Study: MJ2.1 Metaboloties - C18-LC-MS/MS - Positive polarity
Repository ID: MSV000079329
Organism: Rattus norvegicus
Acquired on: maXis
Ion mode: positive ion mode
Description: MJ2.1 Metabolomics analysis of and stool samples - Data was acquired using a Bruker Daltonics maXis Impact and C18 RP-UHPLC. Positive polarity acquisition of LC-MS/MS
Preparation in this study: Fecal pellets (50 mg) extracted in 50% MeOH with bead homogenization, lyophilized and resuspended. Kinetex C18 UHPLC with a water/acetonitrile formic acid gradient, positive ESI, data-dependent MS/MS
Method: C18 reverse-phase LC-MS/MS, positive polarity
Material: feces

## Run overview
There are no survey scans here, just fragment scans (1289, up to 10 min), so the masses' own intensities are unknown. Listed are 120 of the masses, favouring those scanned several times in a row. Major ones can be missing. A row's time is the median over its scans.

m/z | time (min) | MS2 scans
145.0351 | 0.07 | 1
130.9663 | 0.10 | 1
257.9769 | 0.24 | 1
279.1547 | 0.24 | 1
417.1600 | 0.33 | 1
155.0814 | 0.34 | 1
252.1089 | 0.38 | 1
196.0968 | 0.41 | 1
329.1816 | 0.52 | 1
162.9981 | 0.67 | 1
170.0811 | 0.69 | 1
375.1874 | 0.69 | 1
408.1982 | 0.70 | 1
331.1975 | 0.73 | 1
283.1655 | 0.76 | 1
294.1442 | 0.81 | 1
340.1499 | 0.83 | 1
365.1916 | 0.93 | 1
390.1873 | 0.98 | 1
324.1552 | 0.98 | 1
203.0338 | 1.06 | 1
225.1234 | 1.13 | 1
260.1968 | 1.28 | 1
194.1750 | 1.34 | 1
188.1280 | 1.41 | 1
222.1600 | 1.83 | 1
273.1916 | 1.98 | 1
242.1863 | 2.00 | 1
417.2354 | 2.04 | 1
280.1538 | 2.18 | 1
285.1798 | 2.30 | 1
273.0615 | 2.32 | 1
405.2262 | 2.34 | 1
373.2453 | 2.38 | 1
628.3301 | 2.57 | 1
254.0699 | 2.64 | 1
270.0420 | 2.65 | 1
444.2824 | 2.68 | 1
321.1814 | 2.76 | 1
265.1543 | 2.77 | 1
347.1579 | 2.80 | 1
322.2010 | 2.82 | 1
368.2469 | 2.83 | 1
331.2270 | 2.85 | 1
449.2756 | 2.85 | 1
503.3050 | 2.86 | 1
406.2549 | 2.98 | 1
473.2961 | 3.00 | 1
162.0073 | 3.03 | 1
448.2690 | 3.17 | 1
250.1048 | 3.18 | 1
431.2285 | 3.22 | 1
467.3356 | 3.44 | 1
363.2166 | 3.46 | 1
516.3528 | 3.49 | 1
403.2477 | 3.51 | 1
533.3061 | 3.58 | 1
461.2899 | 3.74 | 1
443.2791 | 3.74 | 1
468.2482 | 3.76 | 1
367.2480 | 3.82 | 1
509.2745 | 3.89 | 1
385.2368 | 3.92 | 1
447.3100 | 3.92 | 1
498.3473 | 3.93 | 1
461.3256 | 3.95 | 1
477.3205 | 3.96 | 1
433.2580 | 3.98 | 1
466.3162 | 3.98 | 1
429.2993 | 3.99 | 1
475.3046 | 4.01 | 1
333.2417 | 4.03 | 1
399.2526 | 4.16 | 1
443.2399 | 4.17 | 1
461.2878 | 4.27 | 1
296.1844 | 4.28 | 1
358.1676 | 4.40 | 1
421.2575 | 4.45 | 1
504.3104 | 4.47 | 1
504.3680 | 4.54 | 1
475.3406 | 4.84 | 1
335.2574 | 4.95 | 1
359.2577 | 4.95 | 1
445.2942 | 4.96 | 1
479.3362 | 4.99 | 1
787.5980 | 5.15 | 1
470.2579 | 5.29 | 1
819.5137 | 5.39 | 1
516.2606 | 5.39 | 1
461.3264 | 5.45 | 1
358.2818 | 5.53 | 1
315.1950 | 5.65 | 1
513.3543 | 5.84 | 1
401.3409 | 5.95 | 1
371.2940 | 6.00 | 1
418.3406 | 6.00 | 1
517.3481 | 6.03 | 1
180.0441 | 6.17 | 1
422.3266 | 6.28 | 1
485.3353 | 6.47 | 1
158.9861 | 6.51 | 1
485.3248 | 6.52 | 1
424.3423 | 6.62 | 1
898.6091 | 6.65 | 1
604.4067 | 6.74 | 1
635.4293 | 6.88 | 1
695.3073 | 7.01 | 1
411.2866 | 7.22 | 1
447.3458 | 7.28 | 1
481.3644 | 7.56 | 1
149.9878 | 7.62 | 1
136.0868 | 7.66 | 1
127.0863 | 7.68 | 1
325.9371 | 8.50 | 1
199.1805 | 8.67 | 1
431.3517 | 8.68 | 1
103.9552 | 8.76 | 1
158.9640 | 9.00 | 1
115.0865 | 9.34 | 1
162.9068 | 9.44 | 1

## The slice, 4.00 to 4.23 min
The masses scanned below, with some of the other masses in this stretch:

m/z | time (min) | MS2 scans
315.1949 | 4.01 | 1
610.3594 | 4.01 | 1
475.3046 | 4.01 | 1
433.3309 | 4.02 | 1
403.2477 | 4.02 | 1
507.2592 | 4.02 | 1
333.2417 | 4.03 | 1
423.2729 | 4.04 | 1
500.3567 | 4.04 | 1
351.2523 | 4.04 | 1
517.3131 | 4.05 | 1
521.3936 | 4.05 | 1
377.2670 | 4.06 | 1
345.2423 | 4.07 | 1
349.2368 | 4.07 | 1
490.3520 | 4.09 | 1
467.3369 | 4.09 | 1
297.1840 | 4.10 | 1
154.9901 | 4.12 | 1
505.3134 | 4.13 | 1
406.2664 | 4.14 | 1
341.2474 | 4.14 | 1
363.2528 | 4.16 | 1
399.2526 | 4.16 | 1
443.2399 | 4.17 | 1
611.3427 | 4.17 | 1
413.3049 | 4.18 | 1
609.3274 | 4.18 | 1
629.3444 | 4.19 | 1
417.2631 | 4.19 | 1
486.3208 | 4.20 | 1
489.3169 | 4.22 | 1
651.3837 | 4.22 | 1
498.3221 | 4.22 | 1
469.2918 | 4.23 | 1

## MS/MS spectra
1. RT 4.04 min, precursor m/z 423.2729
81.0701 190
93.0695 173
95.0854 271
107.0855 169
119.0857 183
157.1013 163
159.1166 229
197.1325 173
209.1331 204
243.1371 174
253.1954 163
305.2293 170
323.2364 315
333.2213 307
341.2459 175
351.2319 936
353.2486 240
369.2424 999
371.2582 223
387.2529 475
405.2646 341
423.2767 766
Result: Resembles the [M+H]+ spectrum of 3-alpha-7-beta-12-keto (CC(CCC(=O)O)C1CCC2C3C(O)CC4CC(O)CCC4(C)C3CC(=O)C12C, m/z 407.2792); the precursor differs by +O. Likely C24H38O6, observed as [M+H]+. The link is tentative.
Peak formulas, by exact mass:
  423.2767 precursor
  405.2646 C24H37O5+ loss of H2O
  387.2529 C24H35O4+ loss of 2 H2O
  369.2424 C24H33O3+ loss of 3 H2O
  351.2319 C24H31O2+
  341.2459 C23H33O2+
  333.2213 C24H29O+
  323.2364 C23H31O+
  209.1331 C16H17+
  197.1325 C15H17+
  159.1166 C12H15+
  157.1013 C12H13+
  119.0857 C9H11+
  107.0855 C8H11+
  95.0854 C7H11+
  93.0695 C7H9+
  81.0701 C6H9+

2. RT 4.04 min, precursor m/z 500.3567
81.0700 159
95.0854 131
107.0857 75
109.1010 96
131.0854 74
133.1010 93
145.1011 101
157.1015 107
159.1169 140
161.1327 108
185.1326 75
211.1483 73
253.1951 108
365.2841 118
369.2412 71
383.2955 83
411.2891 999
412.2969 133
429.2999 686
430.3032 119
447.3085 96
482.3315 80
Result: Likely formula C27H46O7 ([M+NH4]+, ion C27H50NO7+). Likely class: Steroids and steroid derivatives.
Peak formulas, by exact mass:
  447.3085 C27H43O5+ loss of 2 H2O + NH3
  429.2999 C27H41O4+
  412.2969 C27H40O3+•
  411.2891 C27H39O3+
  383.2955 C26H39O2+
  369.2412 C24H33O3+
  365.2841 C26H37O+
  253.1951 C19H25+
  211.1483 C16H19+
  185.1326 C14H17+
  161.1327 C12H17+
  159.1169 C12H15+
  157.1015 C12H13+
  145.1011 C11H13+
  133.1010 C10H13+
  131.0854 C10H11+
  109.1010 C8H13+
  107.0857 C8H11+
  95.0854 C7H11+
  81.0700 C6H9+

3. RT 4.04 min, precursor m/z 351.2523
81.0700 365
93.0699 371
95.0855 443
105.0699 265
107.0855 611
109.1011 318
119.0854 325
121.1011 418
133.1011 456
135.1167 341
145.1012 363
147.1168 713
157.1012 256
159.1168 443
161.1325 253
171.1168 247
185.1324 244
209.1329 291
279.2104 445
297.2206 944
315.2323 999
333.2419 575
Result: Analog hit: aphidicolin | CC1(CO)C(O)CCC2(C)C1CCC1CC3CC12CCC3(O)CO | [M+H-H2O]+ | delta +30.0106 | +CH2O. Ion formula C21H35O4+. Treat the relationship as a lead only.
Peak formulas, by exact mass:
  333.2419 C21H33O3+ loss of H2O
  315.2323 C21H31O2+ loss of 2 H2O
  297.2206 C21H29O+ loss of 3 H2O
  185.1324 C14H17+
  171.1168 C13H15+
  161.1325 C12H17+
  159.1168 C12H15+
  157.1012 C12H13+
  147.1168 C11H15+
  145.1012 C11H13+
  135.1167 C10H15+
  133.1011 C10H13+
  121.1011 C9H13+
  119.0854 C9H11+
  109.1011 C8H13+
  107.0855 C8H11+
  105.0699 C8H9+
  95.0855 C7H11+
  93.0699 C7H9+
  81.0700 C6H9+

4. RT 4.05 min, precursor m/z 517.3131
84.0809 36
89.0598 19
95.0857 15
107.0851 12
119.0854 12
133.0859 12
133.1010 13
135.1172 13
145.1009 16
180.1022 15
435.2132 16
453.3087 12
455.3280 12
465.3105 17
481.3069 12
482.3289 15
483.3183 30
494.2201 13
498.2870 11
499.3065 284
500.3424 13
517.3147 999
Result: By mass alone: 145.1009 C11H13+, 95.0857 C7H11+, 89.0598 C4H9O2+, 84.0809 C5H10N+.

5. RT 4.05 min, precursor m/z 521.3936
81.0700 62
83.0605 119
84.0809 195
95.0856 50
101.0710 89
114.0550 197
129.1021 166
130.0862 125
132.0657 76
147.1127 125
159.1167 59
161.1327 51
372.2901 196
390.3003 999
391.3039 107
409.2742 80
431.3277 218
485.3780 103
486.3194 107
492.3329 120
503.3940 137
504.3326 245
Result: Best ion formula, uncertain: C30H53N2O5+. Likely class: Steroids and steroid derivatives.
Peak formulas, by exact mass:
  431.3277 C26H43N2O3+ loss of C4H10O2
  390.3003 C24H40NO3+
  372.2901 C24H38NO2+
  161.1327 C12H17+
  159.1167 C12H15+
  147.1127 C6H15N2O2+
  132.0657 C5H10NO3+
  130.0862 C6H12NO2+
  129.1021 C6H13N2O+
  114.0550 C5H8NO2+
  101.0710 C4H9N2O+
  95.0856 C7H11+
  84.0809 C5H10N+
  83.0605 C4H7N2+
  81.0700 C6H9+
Possible structures for C30H52N2O5 [M+H]+ (probability):
  Lys-CDCA, CC(CCC(=O)NC(CCCCN)C(=O)O)C1CCC2C3C(O)CC4CC(O)CCC4(C)C3CCC12C, p=0.15
  not listed, p=0.85

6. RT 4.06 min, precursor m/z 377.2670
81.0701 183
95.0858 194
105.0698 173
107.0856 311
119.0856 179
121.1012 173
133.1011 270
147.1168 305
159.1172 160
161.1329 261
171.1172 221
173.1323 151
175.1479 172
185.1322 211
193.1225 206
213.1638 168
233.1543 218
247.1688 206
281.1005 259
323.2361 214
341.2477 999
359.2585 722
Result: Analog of Digitoxigenin (CC12CCC(O)CC1CCC1C2CCC2(C)C(C3=CC(=O)OC3)CCC12O); mass difference +2.0157, +H2. That gives C23H36O4 ([M+H]+). The formula is firmer than the structure.
Peak formulas, by exact mass:
  359.2585 C23H35O3+ loss of H2O
  341.2477 C23H33O2+ loss of 2 H2O
  323.2361 C23H31O+ loss of 3 H2O
  247.1688 C16H23O2+
  233.1543 C15H21O2+
  213.1638 C16H21+
  185.1322 C14H17+
  175.1479 C13H19+
  173.1323 C13H17+
  171.1172 C13H15+
  161.1329 C12H17+
  159.1172 C12H15+
  147.1168 C11H15+
  133.1011 C10H13+
  121.1012 C9H13+
  119.0856 C9H11+
  107.0856 C8H11+
  105.0698 C8H9+
  95.0858 C7H11+
  81.0701 C6H9+

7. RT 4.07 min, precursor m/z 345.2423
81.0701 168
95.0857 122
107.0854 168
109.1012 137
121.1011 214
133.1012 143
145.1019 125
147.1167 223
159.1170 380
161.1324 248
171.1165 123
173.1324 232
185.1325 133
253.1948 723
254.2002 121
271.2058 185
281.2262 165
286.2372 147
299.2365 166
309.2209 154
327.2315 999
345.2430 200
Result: Level 3: related to the [M+H-H2O]+ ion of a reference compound, CC1(C(=O)O)CCCC2(C)C1CCC13CC(CCC21)C1(CO)OC31, with +C2H4 (+28.0313 Da). Ion formula C22H33O3+. Treat the relationship as a lead only.
Peak formulas, by exact mass:
  345.2430 precursor
  327.2315 C22H31O2+ loss of H2O
  309.2209 C22H29O+ loss of 2 H2O
  299.2365 C21H31O+ loss of CH2O2
  281.2262 C21H29+ loss of CH2O2 + H2O
  271.2058 C19H27O+ loss of C3H6O2
  253.1948 C19H25+ loss of C3H8O3
  185.1325 C14H17+
  173.1324 C13H17+
  171.1165 C13H15+
  161.1324 C12H17+
  159.1170 C12H15+
  147.1167 C11H15+
  145.1019 C11H13+
  133.1012 C10H13+
  121.1011 C9H13+
  109.1012 C8H13+
  107.0854 C8H11+
  95.0857 C7H11+
  81.0701 C6H9+

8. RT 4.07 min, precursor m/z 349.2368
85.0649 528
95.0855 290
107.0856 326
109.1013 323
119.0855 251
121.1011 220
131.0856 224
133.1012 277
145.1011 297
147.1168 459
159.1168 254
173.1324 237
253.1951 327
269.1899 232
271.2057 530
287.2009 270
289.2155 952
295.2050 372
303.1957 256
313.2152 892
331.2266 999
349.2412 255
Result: Likely formula C21H32O4 ([M+H]+, ion C21H33O4+). Likely class: Steroids and steroid derivatives.
Peak formulas, by exact mass:
  349.2412 precursor
  331.2266 C21H31O3+ loss of H2O
  313.2152 C21H29O2+ loss of 2 H2O
  303.1957 C19H27O3+ loss of C2H6O
  295.2050 C21H27O+ loss of 3 H2O
  289.2155 C19H29O2+ loss of C2H4O2
  287.2009 C19H27O2+ loss of C2H6O2
  271.2057 C19H27O+ loss of C2H6O3
  269.1899 C19H25O+
  253.1951 C19H25+
  173.1324 C13H17+
  159.1168 C12H15+
  147.1168 C11H15+
  145.1011 C11H13+
  133.1012 C10H13+
  131.0856 C10H11+
  121.1011 C9H13+
  119.0855 C9H11+
  109.1013 C8H13+
  107.0856 C8H11+
  95.0855 C7H11+
  85.0649 C5H9O+
Possible structures for C21H32O4 [M+H]+ (probability):
  CC(=O)C1(O)CCC2C3CCC4CC(O)CCC4(C)C3C(=O)CC21C, p=0.35
  CC(=O)C1CCC2C3CCC4CC(O)C(O)CC4(C)C3C(=O)CC12C, p=0.09
  Alfadolone, CC12CC(=O)C3C(CCC4CC(O)CCC43C)C1CCC2C(=O)CO, p=0.08
  CC(=O)C1CCC2C3CCC4CC(=O)C(O)(O)CC4(C)C3CCC12C, p=0.04
  CC(=O)C1CCC2C3CCC4CC5(O)CCC4(C)C3(O5)C(O)CC12C, p=0.03
  not listed, p=0.41

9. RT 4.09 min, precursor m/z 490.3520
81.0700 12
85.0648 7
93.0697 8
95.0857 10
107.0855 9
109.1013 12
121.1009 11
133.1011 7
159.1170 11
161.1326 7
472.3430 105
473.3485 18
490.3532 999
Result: Ion formula C29H48NO5+; adduct and structure open.
Peak formulas, by exact mass:
  490.3532 precursor
  472.3430 C29H46NO4+ loss of H2O
  161.1326 C12H17+
  159.1170 C12H15+
  133.1011 C10H13+
  121.1009 C9H13+
  109.1013 C8H13+
  107.0855 C8H11+
  95.0857 C7H11+
  93.0697 C7H9+
  85.0648 C5H9O+
  81.0700 C6H9+

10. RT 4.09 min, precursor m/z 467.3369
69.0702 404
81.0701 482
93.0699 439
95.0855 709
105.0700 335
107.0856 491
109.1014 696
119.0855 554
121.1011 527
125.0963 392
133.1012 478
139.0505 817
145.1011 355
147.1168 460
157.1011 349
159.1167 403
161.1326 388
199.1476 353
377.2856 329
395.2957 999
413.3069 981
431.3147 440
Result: Mass differences fit 2 H2O to 431.3147, 3 H2O to 413.3069. By mass alone: 161.1326 C12H17+, 159.1167 C12H15+, 157.1011 C12H13+, 147.1168 C11H15+, 145.1011 C11H13+, 139.0505 C6H7N2O2+, 133.1012 C10H13+, 125.0963 C8H13O+, 121.1011 C9H13+, 119.0855 C9H11+, 109.1014 C8H13+, 107.0856 C8H11+, 105.0700 C8H9+, 95.0855 C7H11+, 93.0699 C7H9+, 81.0701 C6H9+, 69.0702 C5H9+.

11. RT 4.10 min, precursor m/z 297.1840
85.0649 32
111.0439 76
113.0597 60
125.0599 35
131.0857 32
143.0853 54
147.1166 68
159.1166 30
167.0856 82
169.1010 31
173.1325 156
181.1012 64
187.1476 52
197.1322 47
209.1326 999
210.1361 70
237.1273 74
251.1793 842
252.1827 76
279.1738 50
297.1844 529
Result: Likely formula C20H24O2 ([M+H]+, ion C20H25O2+).
Peak formulas, by exact mass:
  297.1844 precursor
  279.1738 C20H23O+ loss of H2O
  251.1793 C19H23+ loss of CH2O2
  237.1273 C17H17O+ loss of C3H8O
  209.1326 C16H17+ loss of C4H8O2
  197.1322 C15H17+
  187.1476 C14H19+
  181.1012 C14H13+
  173.1325 C13H17+
  167.0856 C13H11+
  147.1166 C11H15+
  143.0853 C11H11+
  113.0597 C6H9O2+
  111.0439 C6H7O2+
Possible structures for C20H24O2 [M+H]+ (probability):
  CC(C)c1ccc2c(c1)CCC1C3=C(CCC21C)C(=O)OC3, p=0.44
  not listed, p=0.56

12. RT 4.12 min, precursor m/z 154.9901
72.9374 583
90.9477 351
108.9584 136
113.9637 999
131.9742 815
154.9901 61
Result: Likely inorganic or metal-containing ion.

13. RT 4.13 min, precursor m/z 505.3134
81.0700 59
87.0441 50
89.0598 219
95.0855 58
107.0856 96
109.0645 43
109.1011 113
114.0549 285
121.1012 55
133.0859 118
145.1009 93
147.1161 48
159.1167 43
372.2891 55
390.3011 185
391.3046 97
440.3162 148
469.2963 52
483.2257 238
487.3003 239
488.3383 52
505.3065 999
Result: By mass alone: 159.1167 C12H15+, 147.1161 C11H15+, 145.1009 C11H13+, 133.0859 C6H13O3+, 121.1012 C9H13+, 114.0549 C5H8NO2+, 109.1011 C8H13+, 107.0856 C8H11+, 95.0855 C7H11+, 89.0598 C4H9O2+, 87.0441 C4H7O2+, 81.0700 C6H9+. Possible markers: 133.0859 (polyethylene glycol unit), 89.0598 (polyethylene glycol unit).

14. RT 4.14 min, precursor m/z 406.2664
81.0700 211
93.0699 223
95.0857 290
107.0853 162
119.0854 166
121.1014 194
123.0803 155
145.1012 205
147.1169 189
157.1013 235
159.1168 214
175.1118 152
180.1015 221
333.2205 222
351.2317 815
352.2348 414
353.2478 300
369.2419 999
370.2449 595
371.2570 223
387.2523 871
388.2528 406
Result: Likely formula C24H36O5 ([M+H]+, ion C24H37O5+). Likely class: Steroids and steroid derivatives. The selected precursor is its M+1 isotope peak.

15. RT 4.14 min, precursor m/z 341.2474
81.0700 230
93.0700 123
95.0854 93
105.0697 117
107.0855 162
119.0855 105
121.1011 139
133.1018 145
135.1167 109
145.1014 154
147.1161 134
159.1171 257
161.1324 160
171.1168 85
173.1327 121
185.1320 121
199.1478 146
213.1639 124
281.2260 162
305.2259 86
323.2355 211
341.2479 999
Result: Formula only (level 4): ion C23H33O2+; adduct uncertain.
Peak formulas, by exact mass:
  341.2479 precursor
  323.2355 C23H31O+ loss of H2O
  305.2259 C23H29+ loss of 2 H2O
  281.2260 C21H29+ loss of C2H4O2
  213.1639 C16H21+
  199.1478 C15H19+
  185.1320 C14H17+
  173.1327 C13H17+
  171.1168 C13H15+
  161.1324 C12H17+
  159.1171 C12H15+
  147.1161 C11H15+
  145.1014 C11H13+
  135.1167 C10H15+
  133.1018 C10H13+
  121.1011 C9H13+
  119.0855 C9H11+
  107.0855 C8H11+
  105.0697 C8H9+
  95.0854 C7H11+
  93.0700 C7H9+
  81.0700 C6H9+

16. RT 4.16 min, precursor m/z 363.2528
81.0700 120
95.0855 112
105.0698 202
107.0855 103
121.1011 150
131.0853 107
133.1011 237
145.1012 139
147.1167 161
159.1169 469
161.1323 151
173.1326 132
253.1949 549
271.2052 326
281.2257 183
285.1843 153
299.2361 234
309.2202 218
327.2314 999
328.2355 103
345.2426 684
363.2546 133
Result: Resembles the [M+H-H2O]+ spectrum of aphidicolin (CC1(CO)C(O)CCC2(C)C1CCC1CC3CC12CCC3(O)CO, m/z 321.2424); the precursor differs by +C2H2O. Ion formula C22H35O4+. The link is tentative.
Peak formulas, by exact mass:
  363.2546 precursor
  345.2426 C22H33O3+ loss of H2O
  327.2314 C22H31O2+ loss of 2 H2O
  309.2202 C22H29O+ loss of 3 H2O
  299.2361 C21H31O+ loss of CH2O2 + H2O
  173.1326 C13H17+
  161.1323 C12H17+
  159.1169 C12H15+
  147.1167 C11H15+
  145.1012 C11H13+
  133.1011 C10H13+
  131.0853 C10H11+
  121.1011 C9H13+
  107.0855 C8H11+
  105.0698 C8H9+
  95.0855 C7H11+
  81.0700 C6H9+

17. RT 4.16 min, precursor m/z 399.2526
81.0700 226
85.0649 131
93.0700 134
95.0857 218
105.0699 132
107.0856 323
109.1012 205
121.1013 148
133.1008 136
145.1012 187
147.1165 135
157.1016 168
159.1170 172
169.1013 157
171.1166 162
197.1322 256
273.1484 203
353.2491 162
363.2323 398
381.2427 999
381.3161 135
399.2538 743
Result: Ion formula C25H35O4+; adduct and structure open.
Peak formulas, by exact mass:
  399.2538 precursor
  381.2427 C25H33O3+ loss of H2O
  363.2323 C25H31O2+ loss of 2 H2O
  353.2491 C24H33O2+ loss of CH2O2
  273.1484 C17H21O3+
  197.1322 C15H17+
  171.1166 C13H15+
  169.1013 C13H13+
  159.1170 C12H15+
  157.1016 C12H13+
  147.1165 C11H15+
  145.1012 C11H13+
  133.1008 C10H13+
  121.1013 C9H13+
  109.1012 C8H13+
  107.0856 C8H11+
  105.0699 C8H9+
  95.0857 C7H11+
  93.0700 C7H9+
  85.0649 C5H9O+
  81.0700 C6H9+

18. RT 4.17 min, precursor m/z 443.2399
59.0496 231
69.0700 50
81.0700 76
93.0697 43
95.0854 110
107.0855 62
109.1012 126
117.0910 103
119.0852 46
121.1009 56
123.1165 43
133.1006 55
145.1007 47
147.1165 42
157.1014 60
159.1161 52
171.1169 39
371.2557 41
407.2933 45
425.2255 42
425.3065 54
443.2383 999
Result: Likely formula C24H36O6 ([M+Na]+, ion C24H36NaO6+).
Peak formulas, by exact mass:
  443.2383 precursor
  371.2557 C22H36NaO3+ loss of C2O3
  171.1169 C13H15+
  159.1161 C12H15+
  157.1014 C12H13+
  147.1165 C11H15+
  145.1007 C11H13+
  133.1006 C10H13+
  123.1165 C9H15+
  121.1009 C9H13+
  119.0852 C9H11+
  117.0910 C6H13O2+
  109.1012 C8H13+
  107.0855 C8H11+
  95.0854 C7H11+
  93.0697 C7H9+
  81.0700 C6H9+
  69.0700 C5H9+
  59.0496 C3H7O+

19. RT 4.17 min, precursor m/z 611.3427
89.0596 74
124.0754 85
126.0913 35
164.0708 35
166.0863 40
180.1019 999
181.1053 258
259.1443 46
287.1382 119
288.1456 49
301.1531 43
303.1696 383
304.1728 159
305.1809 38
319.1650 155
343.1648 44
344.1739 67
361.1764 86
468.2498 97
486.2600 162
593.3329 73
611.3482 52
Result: Likely formula C33H46N4O7 ([M+H]+, ion C33H47N4O7+). Likely class: Tetrapyrroles and derivatives.
Peak formulas, by exact mass:
  611.3482 precursor
  593.3329 C33H45N4O6+ loss of H2O
  486.2600 C26H36N3O6+
  468.2498 C26H34N3O5+
  361.1764 C19H25N2O5+
  343.1648 C19H23N2O4+
  319.1650 C17H23N2O4+
  303.1696 C17H23N2O3+
  301.1531 C17H21N2O3+
  288.1456 C13H22NO6+
  287.1382 C16H19N2O3+
  259.1443 C15H19N2O2+
  180.1019 C10H14NO2+
  166.0863 C9H12NO2+
  124.0754 C7H10NO+

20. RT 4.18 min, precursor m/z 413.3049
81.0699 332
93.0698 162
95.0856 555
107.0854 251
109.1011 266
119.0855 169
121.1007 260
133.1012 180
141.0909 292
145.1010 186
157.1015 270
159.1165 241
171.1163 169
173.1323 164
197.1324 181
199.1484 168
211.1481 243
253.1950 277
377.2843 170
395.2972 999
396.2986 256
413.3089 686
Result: Mass differences fit 2 H2O to 377.2843. By mass alone: 173.1323 C13H17+, 171.1163 C13H15+, 159.1165 C12H15+, 157.1015 C12H13+, 145.1010 C11H13+, 141.0909 C8H13O2+, 133.1012 C10H13+, 121.1007 C9H13+, 119.0855 C9H11+, 109.1011 C8H13+, 107.0854 C8H11+, 95.0856 C7H11+, 93.0698 C7H9+, 81.0699 C6H9+.

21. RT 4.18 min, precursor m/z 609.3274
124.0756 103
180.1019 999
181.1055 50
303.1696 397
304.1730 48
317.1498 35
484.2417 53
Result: Likely formula C33H44N4O7 ([M+H]+, ion C33H45N4O7+). Likely class: Tetrapyrroles and derivatives.
Peak formulas, by exact mass:
  484.2417 C26H34N3O6+
  303.1696 C17H23N2O3+
  180.1019 C10H14NO2+
  124.0756 C7H10NO+

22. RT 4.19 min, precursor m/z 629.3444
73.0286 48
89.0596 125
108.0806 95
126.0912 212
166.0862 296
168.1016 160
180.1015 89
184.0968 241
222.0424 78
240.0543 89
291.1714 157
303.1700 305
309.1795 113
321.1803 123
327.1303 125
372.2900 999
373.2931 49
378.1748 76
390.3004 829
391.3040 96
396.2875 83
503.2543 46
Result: By mass alone: 108.0806 C7H10N+, 89.0596 C4H9O2+.

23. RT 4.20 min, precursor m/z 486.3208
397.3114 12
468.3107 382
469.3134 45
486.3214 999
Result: Best ion formula, uncertain: C29H44NO5+.
Peak formulas, by exact mass:
  486.3214 precursor
  468.3107 C29H42NO4+ loss of H2O

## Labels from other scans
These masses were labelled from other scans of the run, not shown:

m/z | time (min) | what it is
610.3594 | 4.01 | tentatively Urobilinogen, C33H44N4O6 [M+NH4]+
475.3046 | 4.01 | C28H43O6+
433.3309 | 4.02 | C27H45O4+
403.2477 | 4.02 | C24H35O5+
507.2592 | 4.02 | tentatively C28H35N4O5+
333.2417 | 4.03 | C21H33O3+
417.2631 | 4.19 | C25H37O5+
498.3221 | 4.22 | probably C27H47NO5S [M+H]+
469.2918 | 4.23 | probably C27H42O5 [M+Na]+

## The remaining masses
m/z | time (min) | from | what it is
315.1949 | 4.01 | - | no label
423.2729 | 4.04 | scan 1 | probably C24H38O6 [M+H]+
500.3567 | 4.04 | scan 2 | probably C27H46O7 [M+NH4]+
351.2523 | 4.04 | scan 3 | C21H35O4+
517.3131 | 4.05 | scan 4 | no label
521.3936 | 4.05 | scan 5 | tentatively C30H53N2O5+
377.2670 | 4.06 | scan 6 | probably C23H36O4 [M+H]+
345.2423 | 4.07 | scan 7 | C22H33O3+
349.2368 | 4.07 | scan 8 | probably C21H32O4 [M+H]+
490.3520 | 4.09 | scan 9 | C29H48NO5+
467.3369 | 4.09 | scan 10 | no label
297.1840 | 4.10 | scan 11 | probably C20H24O2 [M+H]+
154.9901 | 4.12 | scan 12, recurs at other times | probably an inorganic or metal-containing ion (perhaps background, or a peak's tail)
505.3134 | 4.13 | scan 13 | no label
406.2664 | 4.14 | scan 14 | perhaps an isotope peak of C24H37O5+
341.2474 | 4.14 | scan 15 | C23H33O2+
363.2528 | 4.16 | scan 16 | C22H35O4+
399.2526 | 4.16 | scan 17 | C25H35O4+
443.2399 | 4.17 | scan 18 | probably C24H36O6 [M+Na]+
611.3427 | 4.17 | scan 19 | probably C33H46N4O7 [M+H]+
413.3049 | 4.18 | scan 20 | no label
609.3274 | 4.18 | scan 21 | probably C33H44N4O7 [M+H]+
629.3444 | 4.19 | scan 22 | no label
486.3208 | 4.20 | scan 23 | tentatively C29H44NO5+
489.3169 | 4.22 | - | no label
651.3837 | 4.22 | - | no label